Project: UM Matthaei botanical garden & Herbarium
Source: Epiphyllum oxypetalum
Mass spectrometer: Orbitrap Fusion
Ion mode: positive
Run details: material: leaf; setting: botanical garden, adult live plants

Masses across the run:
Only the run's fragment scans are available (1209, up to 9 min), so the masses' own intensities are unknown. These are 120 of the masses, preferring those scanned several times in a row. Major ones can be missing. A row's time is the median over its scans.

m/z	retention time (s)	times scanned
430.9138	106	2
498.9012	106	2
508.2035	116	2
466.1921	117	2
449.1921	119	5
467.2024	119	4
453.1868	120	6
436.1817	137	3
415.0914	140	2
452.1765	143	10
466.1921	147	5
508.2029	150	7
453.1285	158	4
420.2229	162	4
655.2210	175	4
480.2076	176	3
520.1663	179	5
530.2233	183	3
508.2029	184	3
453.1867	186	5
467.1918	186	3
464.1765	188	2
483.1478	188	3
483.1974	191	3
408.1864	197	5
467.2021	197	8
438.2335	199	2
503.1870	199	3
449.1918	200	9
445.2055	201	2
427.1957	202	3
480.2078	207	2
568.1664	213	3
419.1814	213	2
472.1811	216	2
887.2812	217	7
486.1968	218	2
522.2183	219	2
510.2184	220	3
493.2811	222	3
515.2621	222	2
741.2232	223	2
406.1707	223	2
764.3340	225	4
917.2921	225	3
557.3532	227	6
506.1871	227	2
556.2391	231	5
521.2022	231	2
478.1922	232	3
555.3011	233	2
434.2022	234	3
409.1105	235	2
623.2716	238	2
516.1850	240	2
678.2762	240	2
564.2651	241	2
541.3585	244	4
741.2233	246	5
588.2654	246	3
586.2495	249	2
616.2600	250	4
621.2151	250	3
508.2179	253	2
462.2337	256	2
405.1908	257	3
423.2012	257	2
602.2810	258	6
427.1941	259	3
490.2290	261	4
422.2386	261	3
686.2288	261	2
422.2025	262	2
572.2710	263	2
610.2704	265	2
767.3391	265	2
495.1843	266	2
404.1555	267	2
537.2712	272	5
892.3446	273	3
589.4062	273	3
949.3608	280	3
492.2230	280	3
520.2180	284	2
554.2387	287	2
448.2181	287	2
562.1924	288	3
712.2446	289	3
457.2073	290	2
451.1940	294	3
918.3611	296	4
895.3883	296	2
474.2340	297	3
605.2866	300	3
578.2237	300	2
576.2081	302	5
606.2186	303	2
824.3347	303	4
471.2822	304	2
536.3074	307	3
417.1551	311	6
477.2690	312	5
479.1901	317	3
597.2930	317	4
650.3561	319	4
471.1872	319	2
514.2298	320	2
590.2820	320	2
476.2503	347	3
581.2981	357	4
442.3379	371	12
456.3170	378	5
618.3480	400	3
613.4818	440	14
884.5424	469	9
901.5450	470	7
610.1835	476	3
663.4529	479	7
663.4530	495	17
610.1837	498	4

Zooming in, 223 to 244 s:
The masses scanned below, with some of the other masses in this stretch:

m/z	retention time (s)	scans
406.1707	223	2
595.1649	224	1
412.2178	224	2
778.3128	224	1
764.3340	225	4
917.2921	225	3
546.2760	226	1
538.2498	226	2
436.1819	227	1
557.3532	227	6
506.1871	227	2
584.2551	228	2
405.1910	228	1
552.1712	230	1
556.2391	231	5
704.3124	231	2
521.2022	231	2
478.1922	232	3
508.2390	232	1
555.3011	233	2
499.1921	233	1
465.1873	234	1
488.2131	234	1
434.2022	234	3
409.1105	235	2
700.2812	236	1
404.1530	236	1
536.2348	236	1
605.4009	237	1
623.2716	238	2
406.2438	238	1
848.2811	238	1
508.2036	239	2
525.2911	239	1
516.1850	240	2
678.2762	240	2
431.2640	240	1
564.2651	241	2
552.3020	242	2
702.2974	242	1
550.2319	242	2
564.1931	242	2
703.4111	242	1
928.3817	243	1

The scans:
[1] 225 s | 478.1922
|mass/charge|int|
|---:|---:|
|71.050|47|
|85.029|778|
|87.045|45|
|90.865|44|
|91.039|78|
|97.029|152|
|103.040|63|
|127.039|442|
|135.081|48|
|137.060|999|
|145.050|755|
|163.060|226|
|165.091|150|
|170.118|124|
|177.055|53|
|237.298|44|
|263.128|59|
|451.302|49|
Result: Composition C20H32NO12+; not identified further. Likely class: Organooxygen compounds.
Peak formulas, by exact mass: m/z 263.128 C15H19O4+; m/z 177.055 C10H9O3+; m/z 170.118 C9H16NO2+; m/z 165.091 C10H13O2+; m/z 163.060 C6H11O5+; m/z 145.050 C6H9O4+; m/z 137.060 C8H9O2+; m/z 135.081 C9H11O+; m/z 127.039 C6H7O3+; m/z 103.040 C4H7O3+; m/z 97.029 C5H5O2+; m/z 91.039 C3H7O3+; m/z 87.045 C4H7O2+; m/z 85.029 C4H5O2+; m/z 71.050 C4H7O+

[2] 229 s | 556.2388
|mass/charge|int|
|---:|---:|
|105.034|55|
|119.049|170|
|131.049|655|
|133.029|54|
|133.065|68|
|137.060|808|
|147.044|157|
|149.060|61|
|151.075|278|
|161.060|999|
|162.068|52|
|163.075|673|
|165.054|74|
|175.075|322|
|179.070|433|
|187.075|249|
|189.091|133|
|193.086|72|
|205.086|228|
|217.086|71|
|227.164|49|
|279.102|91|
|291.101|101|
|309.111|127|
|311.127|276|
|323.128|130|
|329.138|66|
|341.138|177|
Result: Tentatively COc1cc(C(OC2OC(CO)C(O)C(O)C2O)C(CO)Oc2ccc(C=CCO)cc2OC)ccc1O or a related isomer (C26H34O12, [M+NH4]+).
Peak formulas, by exact mass: m/z 329.138 C19H21O5+; m/z 291.101 C19H15O3+; m/z 279.102 C18H15O3+; m/z 227.164 C13H23O3+; m/z 217.086 C13H13O3+; m/z 205.086 C12H13O3+; m/z 193.086 C11H13O3+; m/z 189.091 C12H13O2+; m/z 187.075 C12H11O2+; m/z 179.070 C10H11O3+; m/z 175.075 C11H11O2+; m/z 165.054 C9H9O3+; m/z 163.075 C10H11O2+; m/z 161.060 C10H9O2+; m/z 151.075 C9H11O2+; m/z 149.060 C9H9O2+; m/z 147.044 C9H7O2+; m/z 137.060 C8H9O2+; m/z 133.065 C9H9O+; m/z 133.029 C8H5O2+; m/z 131.049 C9H7O+; m/z 119.049 C8H7O+; m/z 105.034 C7H5O+

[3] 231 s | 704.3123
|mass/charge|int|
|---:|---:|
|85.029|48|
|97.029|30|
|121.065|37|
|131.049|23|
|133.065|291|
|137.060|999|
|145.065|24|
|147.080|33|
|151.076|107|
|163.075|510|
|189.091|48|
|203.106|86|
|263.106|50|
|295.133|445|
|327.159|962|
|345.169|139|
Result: Ion C32H50NO16+, likely [M+NH4]+ of C32H46O16; structure open. Likely class: Lignan glycosides.
Peak formulas, by exact mass: m/z 345.169 C20H25O5+; m/z 327.159 C20H23O4+; m/z 295.133 C19H19O3+; m/z 263.106 C18H15O2+; m/z 203.106 C13H15O2+; m/z 189.091 C12H13O2+; m/z 163.075 C10H11O2+; m/z 151.076 C9H11O2+; m/z 137.060 C8H9O2+; m/z 133.065 C9H9O+; m/z 85.029 C4H5O2+

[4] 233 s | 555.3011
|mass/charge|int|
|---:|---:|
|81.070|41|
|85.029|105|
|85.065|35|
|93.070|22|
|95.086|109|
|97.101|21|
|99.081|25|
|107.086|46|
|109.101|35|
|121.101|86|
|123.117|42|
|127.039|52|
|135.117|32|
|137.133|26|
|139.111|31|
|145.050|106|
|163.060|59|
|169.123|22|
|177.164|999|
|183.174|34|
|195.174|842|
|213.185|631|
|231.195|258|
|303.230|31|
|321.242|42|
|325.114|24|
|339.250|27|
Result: Ion C25H47O13+, likely [M+H]+ of C25H46O13; structure open. Likely class: Prenol lipids.
Peak formulas, by exact mass: m/z 231.195 C13H27O3+; m/z 213.185 C13H25O2+; m/z 195.174 C13H23O+; m/z 177.164 C13H21+; m/z 163.060 C6H11O5+; m/z 145.050 C6H9O4+; m/z 127.039 C6H7O3+; m/z 123.117 C9H15+; m/z 121.101 C9H13+; m/z 107.086 C8H11+; m/z 95.086 C7H11+; m/z 85.029 C4H5O2+; m/z 81.070 C6H9+

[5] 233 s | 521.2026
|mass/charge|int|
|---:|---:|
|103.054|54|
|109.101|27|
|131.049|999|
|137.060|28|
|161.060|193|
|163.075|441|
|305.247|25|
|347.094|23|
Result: Elutes with scan 2, and the two masses fit one molecule, C26H34O12, as [M+NH4]+ there and [M+H-H2O]+ here. The ion is then C26H33O11+.
Peak formulas, by exact mass: m/z 163.075 C10H11O2+; m/z 161.060 C10H9O2+; m/z 131.049 C9H7O+; m/z 103.054 C8H7+

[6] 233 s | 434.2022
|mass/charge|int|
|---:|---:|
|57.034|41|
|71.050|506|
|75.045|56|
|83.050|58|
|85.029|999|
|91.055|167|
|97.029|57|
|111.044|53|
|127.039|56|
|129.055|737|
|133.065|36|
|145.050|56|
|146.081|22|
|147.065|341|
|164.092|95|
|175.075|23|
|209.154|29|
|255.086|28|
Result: Ion C19H32NO10+, likely [M+NH4]+ of C19H28O10; structure open. Likely class: Organooxygen compounds.
Peak formulas, by exact mass: m/z 164.092 C6H14NO4+; m/z 147.065 C6H11O4+; m/z 145.050 C6H9O4+; m/z 129.055 C6H9O3+; m/z 127.039 C6H7O3+; m/z 111.044 C6H7O2+; m/z 97.029 C5H5O2+; m/z 91.055 C7H7+; m/z 85.029 C4H5O2+; m/z 83.050 C5H7O+; m/z 75.045 C3H7O2+; m/z 71.050 C4H7O+; m/z 57.034 C3H5O+
Chance of each structure for C19H28O10 [M+NH4]+: hydrangeifolin I, CC1OC(OCC2OC(OCc3ccccc3)C(O)C(O)C2O)C(O)C(O)C1O: 0.15; CC1OC(OC2C(OCc3ccccc3)OC(CO)C(O)C2O)C(O)C(O)C1O: 0.12; none of these: 0.73

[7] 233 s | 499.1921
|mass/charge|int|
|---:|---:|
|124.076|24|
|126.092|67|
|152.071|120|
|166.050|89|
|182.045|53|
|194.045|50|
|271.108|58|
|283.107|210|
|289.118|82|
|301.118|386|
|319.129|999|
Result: Ion C22H31N2O11+, likely [M+H]+ of C22H30N2O11; structure open.
Peak formulas, by exact mass: m/z 319.129 C16H19N2O5+; m/z 301.118 C16H17N2O4+; m/z 289.118 C15H17N2O4+; m/z 271.108 C15H15N2O3+; m/z 194.045 C9H8NO4+; m/z 182.045 C8H8NO4+; m/z 166.050 C8H8NO3+; m/z 152.071 C8H10NO2+; m/z 126.092 C7H12NO+

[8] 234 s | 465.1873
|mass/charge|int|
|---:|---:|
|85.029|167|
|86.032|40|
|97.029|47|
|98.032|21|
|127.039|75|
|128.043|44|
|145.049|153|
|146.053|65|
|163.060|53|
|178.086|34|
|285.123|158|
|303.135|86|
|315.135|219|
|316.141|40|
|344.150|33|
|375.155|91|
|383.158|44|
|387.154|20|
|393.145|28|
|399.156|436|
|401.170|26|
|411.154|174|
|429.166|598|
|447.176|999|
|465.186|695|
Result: Best ion formula, uncertain: C22H29N2O9+. A better scan would help confirm this.
Peak formulas, by exact mass: m/z 465.186 C22H29N2O9+ precursor; m/z 447.176 C22H27N2O8+; m/z 429.166 C22H25N2O7+; m/z 411.154 C22H23N2O6+; m/z 399.156 C21H23N2O6+; m/z 375.155 C19H23N2O6+; m/z 315.135 C17H19N2O4+; m/z 303.135 C16H19N2O4+; m/z 285.123 C16H17N2O3+; m/z 163.060 C6H11O5+; m/z 145.049 C6H9O4+; m/z 127.039 C6H7O3+; m/z 97.029 C5H5O2+; m/z 85.029 C4H5O2+

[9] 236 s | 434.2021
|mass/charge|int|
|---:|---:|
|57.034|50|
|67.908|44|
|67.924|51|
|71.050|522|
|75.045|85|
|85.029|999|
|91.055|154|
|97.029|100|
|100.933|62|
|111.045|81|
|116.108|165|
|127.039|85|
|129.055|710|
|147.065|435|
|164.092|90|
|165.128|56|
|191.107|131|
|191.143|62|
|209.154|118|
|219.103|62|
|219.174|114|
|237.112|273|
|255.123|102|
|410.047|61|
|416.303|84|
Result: Composition C19H32NO10+; not identified further. Likely class: Organooxygen compounds.
Peak formulas, by exact mass: m/z 255.123 C13H19O5+; m/z 237.112 C13H17O4+; m/z 219.174 C15H23O+; m/z 219.103 C13H15O3+; m/z 209.154 C13H21O2+; m/z 191.143 C13H19O+; m/z 191.107 C12H15O2+; m/z 165.128 C11H17O+; m/z 164.092 C6H14NO4+; m/z 147.065 C6H11O4+; m/z 129.055 C6H9O3+; m/z 127.039 C6H7O3+; m/z 97.029 C5H5O2+; m/z 91.055 C7H7+; m/z 85.029 C4H5O2+; m/z 75.045 C3H7O2+; m/z 71.050 C4H7O+; m/z 57.034 C3H5O+

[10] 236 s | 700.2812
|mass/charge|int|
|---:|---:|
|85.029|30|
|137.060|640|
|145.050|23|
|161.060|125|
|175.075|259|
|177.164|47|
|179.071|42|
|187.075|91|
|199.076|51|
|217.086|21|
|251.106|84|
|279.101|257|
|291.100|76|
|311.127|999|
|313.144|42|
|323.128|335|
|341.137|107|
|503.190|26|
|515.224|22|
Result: Tentatively COc1cc(C2Oc3c(OC)cc(C=CCOC4OC(CO)C(O)C(O)C4O)cc3C2CO)ccc1OC1OC(CO)C(O)C(O)C1O or a related isomer (C32H42O16, [M+NH4]+). Likely class: 2-arylbenzofuran flavonoids.
Peak formulas, by exact mass: m/z 341.137 C20H21O5+; m/z 323.128 C20H19O4+; m/z 313.144 C19H21O4+; m/z 311.127 C19H19O4+; m/z 279.101 C18H15O3+; m/z 251.106 C17H15O2+; m/z 199.076 C13H11O2+; m/z 187.075 C12H11O2+; m/z 179.071 C10H11O3+; m/z 177.164 C13H21+; m/z 175.075 C11H11O2+; m/z 161.060 C10H9O2+; m/z 137.060 C8H9O2+

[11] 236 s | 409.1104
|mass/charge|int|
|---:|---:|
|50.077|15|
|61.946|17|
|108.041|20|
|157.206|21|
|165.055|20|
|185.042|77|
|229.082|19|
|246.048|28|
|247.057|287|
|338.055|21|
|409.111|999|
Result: Ion C17H22NaO10+, likely [M+Na]+ of C17H22O10; structure open. Likely class: Organooxygen compounds.
Peak formulas, by exact mass: m/z 409.111 C17H22NaO10+ precursor; m/z 247.057 C11H12NaO5+; m/z 185.042 C6H10NaO5+; m/z 165.055 C9H9O3+
Chance of each structure for C17H22O10 [M+Na]+: Sinapic acid O-glucoside, COc1cc(C=CC(=O)O)cc(OC)c1OC1OC(CO)C(O)C(O)C1O: 0.48; Sinapoylhexoside, COc1cc(C=CC(=O)OC2OC(CO)C(O)C(O)C2O)cc(OC)c1O: 0.03; none of these: 0.49

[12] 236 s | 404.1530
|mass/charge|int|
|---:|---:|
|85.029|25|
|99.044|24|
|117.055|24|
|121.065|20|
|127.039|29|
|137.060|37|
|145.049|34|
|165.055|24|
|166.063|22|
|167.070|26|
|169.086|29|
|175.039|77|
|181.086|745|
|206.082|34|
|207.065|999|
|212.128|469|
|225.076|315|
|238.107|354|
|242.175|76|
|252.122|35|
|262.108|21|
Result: Formula candidates: C21H26NO5S+ 0.61; C15H27NNaO10+ 0.19. Top candidate: [M+H]+ of C21H25NO5S. Under C21H26NO5S+: assigned product ions: 238.107 C12H16NO4+, 225.076 C11H13O5+, 212.128 C11H18NO3+, 207.065 C11H11O4+, 181.086 C10H13O3+, 175.039 C10H7O3+. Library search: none.

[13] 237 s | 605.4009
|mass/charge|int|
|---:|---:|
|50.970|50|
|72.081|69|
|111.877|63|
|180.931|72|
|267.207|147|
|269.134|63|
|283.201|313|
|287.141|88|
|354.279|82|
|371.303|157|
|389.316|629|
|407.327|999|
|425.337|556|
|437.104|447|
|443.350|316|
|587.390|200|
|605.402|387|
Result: Losses from the precursor: H2O to 587.390, C6H12O6 to 425.337. Low-mass fragments fit 72.081 C4H10N+. No confident formula. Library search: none.

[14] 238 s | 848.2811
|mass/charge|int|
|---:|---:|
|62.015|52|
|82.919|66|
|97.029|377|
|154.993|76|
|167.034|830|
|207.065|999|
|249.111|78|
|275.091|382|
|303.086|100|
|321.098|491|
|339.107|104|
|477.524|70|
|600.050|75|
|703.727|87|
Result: Best ion formula, uncertain: C36H50NO22+.
Peak formulas, by exact mass: m/z 339.107 C16H19O8+; m/z 321.098 C16H17O7+; m/z 303.086 C16H15O6+; m/z 275.091 C15H15O5+; m/z 207.065 C11H11O4+; m/z 167.034 C8H7O4+; m/z 97.029 C5H5O2+

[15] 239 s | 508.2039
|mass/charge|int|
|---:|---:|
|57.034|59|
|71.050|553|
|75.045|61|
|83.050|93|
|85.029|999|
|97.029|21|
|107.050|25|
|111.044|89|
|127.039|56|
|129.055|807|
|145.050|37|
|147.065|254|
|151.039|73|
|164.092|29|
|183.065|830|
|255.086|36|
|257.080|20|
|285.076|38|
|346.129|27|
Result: Level 3: related to the [M+NH4]+ ion of a known compound, COC(=O)c1ccccc1OC1OC(CO)C(O)C(O)C1OC1OC(C)C(O)C(O)C1O, with +CH2O (+30.0106 Da). That gives C21H30O13 ([M+NH4]+).
Peak formulas, by exact mass: m/z 255.086 C12H15O6+; m/z 183.065 C9H11O4+; m/z 164.092 C6H14NO4+; m/z 151.039 C8H7O3+; m/z 147.065 C6H11O4+; m/z 145.050 C6H9O4+; m/z 129.055 C6H9O3+; m/z 127.039 C6H7O3+; m/z 111.044 C6H7O2+; m/z 97.029 C5H5O2+; m/z 85.029 C4H5O2+; m/z 83.050 C5H7O+; m/z 75.045 C3H7O2+; m/z 71.050 C4H7O+; m/z 57.034 C3H5O+

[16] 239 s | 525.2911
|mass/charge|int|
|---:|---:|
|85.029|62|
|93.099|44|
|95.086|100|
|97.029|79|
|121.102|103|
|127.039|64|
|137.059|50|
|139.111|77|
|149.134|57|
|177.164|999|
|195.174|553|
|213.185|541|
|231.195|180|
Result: Composition C24H45O12+; not identified further. Likely class: Prenol lipids.
Peak formulas, by exact mass: m/z 231.195 C13H27O3+; m/z 213.185 C13H25O2+; m/z 195.174 C13H23O+; m/z 177.164 C13H21+; m/z 139.111 C9H15O+; m/z 137.059 C8H9O2+; m/z 127.039 C6H7O3+; m/z 121.102 C9H13+; m/z 97.029 C5H5O2+; m/z 95.086 C7H11+; m/z 85.029 C4H5O2+

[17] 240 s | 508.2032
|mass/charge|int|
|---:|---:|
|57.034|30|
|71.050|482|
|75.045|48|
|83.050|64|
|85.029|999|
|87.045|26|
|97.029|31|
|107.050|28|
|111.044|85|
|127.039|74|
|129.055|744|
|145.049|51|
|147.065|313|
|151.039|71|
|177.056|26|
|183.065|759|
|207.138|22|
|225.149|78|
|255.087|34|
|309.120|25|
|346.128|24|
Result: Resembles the [M+NH4]+ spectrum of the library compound (COC(=O)c1ccccc1OC1OC(CO)C(O)C(O)C1OC1OC(C)C(O)C(O)C1O, m/z 478.1919); the precursor differs by +CH2O. Ion C21H34NO13+, neutral C21H30O13. The link is tentative.
Peak formulas, by exact mass: m/z 255.087 C12H15O6+; m/z 183.065 C9H11O4+; m/z 151.039 C8H7O3+; m/z 147.065 C6H11O4+; m/z 145.049 C6H9O4+; m/z 129.055 C6H9O3+; m/z 127.039 C6H7O3+; m/z 111.044 C6H7O2+; m/z 97.029 C5H5O2+; m/z 87.045 C4H7O2+; m/z 85.029 C4H5O2+; m/z 83.050 C5H7O+; m/z 75.045 C3H7O2+; m/z 71.050 C4H7O+; m/z 57.034 C3H5O+

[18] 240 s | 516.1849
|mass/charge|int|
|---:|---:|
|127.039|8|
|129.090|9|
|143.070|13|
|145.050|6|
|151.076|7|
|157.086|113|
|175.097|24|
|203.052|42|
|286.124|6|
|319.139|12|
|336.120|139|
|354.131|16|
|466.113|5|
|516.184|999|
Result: Losses from the precursor: C6H10O5 to 354.131, C6H12O6 to 336.120. Low-mass fragments fit 157.086 C8H13O3+, 143.070 C7H11O3+. Formula candidates: C20H39NO8PS2+ 0.08. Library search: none.

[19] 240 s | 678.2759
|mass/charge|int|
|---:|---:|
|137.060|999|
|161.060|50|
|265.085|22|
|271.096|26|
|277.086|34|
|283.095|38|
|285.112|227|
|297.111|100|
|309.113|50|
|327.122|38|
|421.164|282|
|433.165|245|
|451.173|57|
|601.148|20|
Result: Best ion formula, uncertain: C33H44NO14+.
Peak formulas, by exact mass: m/z 421.164 C25H25O6+; m/z 309.113 C19H17O4+; m/z 297.111 C18H17O4+; m/z 285.112 C17H17O4+; m/z 161.060 C10H9O2+; m/z 137.060 C8H9O2+

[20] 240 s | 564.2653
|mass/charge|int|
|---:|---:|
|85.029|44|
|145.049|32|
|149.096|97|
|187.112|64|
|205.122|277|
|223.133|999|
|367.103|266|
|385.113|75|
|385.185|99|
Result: Ion C25H42NO13+, likely [M+NH4]+ of C25H38O13; structure open.
Peak formulas, by exact mass: m/z 385.185 C19H29O8+; m/z 223.133 C13H19O3+; m/z 205.122 C13H17O2+; m/z 187.112 C13H15O+; m/z 149.096 C10H13O+; m/z 85.029 C4H5O2+

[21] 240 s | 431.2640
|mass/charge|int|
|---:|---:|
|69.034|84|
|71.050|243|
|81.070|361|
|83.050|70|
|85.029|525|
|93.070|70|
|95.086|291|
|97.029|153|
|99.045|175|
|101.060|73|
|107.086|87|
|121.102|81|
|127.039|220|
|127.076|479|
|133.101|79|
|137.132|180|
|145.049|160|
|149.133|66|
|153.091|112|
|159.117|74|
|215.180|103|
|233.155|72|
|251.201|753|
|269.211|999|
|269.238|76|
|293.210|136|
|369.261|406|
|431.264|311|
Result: Best ion formula, uncertain: C22H39O8+.
Peak formulas, by exact mass: m/z 431.264 C22H39O8+ precursor; m/z 269.211 C16H29O3+; m/z 251.201 C16H27O2+; m/z 233.155 C15H21O2+; m/z 215.180 C16H23+; m/z 159.117 C12H15+; m/z 153.091 C9H13O2+; m/z 149.133 C11H17+; m/z 145.049 C6H9O4+; m/z 137.132 C10H17+; m/z 133.101 C10H13+; m/z 127.076 C7H11O2+; m/z 127.039 C6H7O3+; m/z 121.102 C9H13+; m/z 107.086 C8H11+; m/z 101.060 C5H9O2+; m/z 99.045 C5H7O2+; m/z 97.029 C5H5O2+; m/z 95.086 C7H11+; m/z 93.070 C7H9+; m/z 85.029 C4H5O2+; m/z 83.050 C5H7O+; m/z 81.070 C6H9+; m/z 71.050 C4H7O+; m/z 69.034 C4H5O+

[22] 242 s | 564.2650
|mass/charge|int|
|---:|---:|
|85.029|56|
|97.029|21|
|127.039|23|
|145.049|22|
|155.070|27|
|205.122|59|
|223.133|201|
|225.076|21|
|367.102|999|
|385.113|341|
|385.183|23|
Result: Composition C25H42NO13+; not identified further. A better scan would help confirm this. Much of the strong signal is not assigned to this ion.

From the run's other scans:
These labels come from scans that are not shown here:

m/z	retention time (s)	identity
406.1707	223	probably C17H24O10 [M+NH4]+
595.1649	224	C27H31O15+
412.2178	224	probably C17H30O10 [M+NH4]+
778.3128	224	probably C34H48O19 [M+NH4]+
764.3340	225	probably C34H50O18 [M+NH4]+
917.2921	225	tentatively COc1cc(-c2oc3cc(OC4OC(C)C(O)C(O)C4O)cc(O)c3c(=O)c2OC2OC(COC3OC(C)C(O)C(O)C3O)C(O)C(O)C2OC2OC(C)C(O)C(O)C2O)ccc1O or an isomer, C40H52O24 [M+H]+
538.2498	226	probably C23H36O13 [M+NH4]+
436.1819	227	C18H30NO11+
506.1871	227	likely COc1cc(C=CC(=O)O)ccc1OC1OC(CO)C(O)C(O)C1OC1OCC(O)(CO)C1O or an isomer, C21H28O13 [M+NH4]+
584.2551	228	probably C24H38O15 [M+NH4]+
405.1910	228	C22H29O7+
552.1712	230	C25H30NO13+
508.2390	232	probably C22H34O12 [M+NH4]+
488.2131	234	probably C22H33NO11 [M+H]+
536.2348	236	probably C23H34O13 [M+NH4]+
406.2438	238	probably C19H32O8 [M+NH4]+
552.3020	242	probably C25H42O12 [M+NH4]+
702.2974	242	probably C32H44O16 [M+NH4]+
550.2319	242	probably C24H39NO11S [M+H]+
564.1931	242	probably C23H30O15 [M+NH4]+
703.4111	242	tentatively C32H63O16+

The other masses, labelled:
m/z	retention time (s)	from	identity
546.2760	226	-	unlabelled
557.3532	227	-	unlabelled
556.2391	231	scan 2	tentatively COc1cc(C(OC2OC(CO)C(O)C(O)C2O)C(CO)Oc2ccc(C=CCO)cc2OC)ccc1O or an isomer, C26H34O12 [M+NH4]+
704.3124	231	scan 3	probably C32H46O16 [M+NH4]+
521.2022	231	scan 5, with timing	probably [M+H-H2O]+ of the molecule that gives 556.2391 (C26H34O12)
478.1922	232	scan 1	C20H32NO12+
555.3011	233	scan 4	probably C25H46O13 [M+H]+
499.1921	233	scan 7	probably C22H30N2O11 [M+H]+
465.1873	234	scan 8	tentatively C22H29N2O9+
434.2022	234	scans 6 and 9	probably C19H28O10 [M+NH4]+
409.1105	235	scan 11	probably C17H22O10 [M+Na]+
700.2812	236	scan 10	tentatively COc1cc(C2Oc3c(OC)cc(C=CCOC4OC(CO)C(O)C(O)C4O)cc3C2CO)ccc1OC1OC(CO)C(O)C(O)C1O or an isomer, C32H42O16 [M+NH4]+
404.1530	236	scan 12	unlabelled
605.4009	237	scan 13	unlabelled
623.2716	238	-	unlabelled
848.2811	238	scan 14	tentatively C36H50NO22+
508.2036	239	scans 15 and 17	probably C21H30O13 [M+NH4]+
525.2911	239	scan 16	C24H45O12+
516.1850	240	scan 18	unlabelled
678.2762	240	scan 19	tentatively C33H44NO14+
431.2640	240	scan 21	tentatively C22H39O8+
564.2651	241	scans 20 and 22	probably C25H38O13 [M+NH4]+
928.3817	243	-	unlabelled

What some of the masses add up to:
- At 231 s, 2 masses probably come from one molecule, tentatively COc1cc(C(OC2OC(CO)C(O)C(O)C2O)C(CO)Oc2ccc(C=CCO)cc2OC)ccc1O or an isomer (C26H34O12): 556.2391 [M+NH4]+ and 521.2022 [M+H-H2O]+.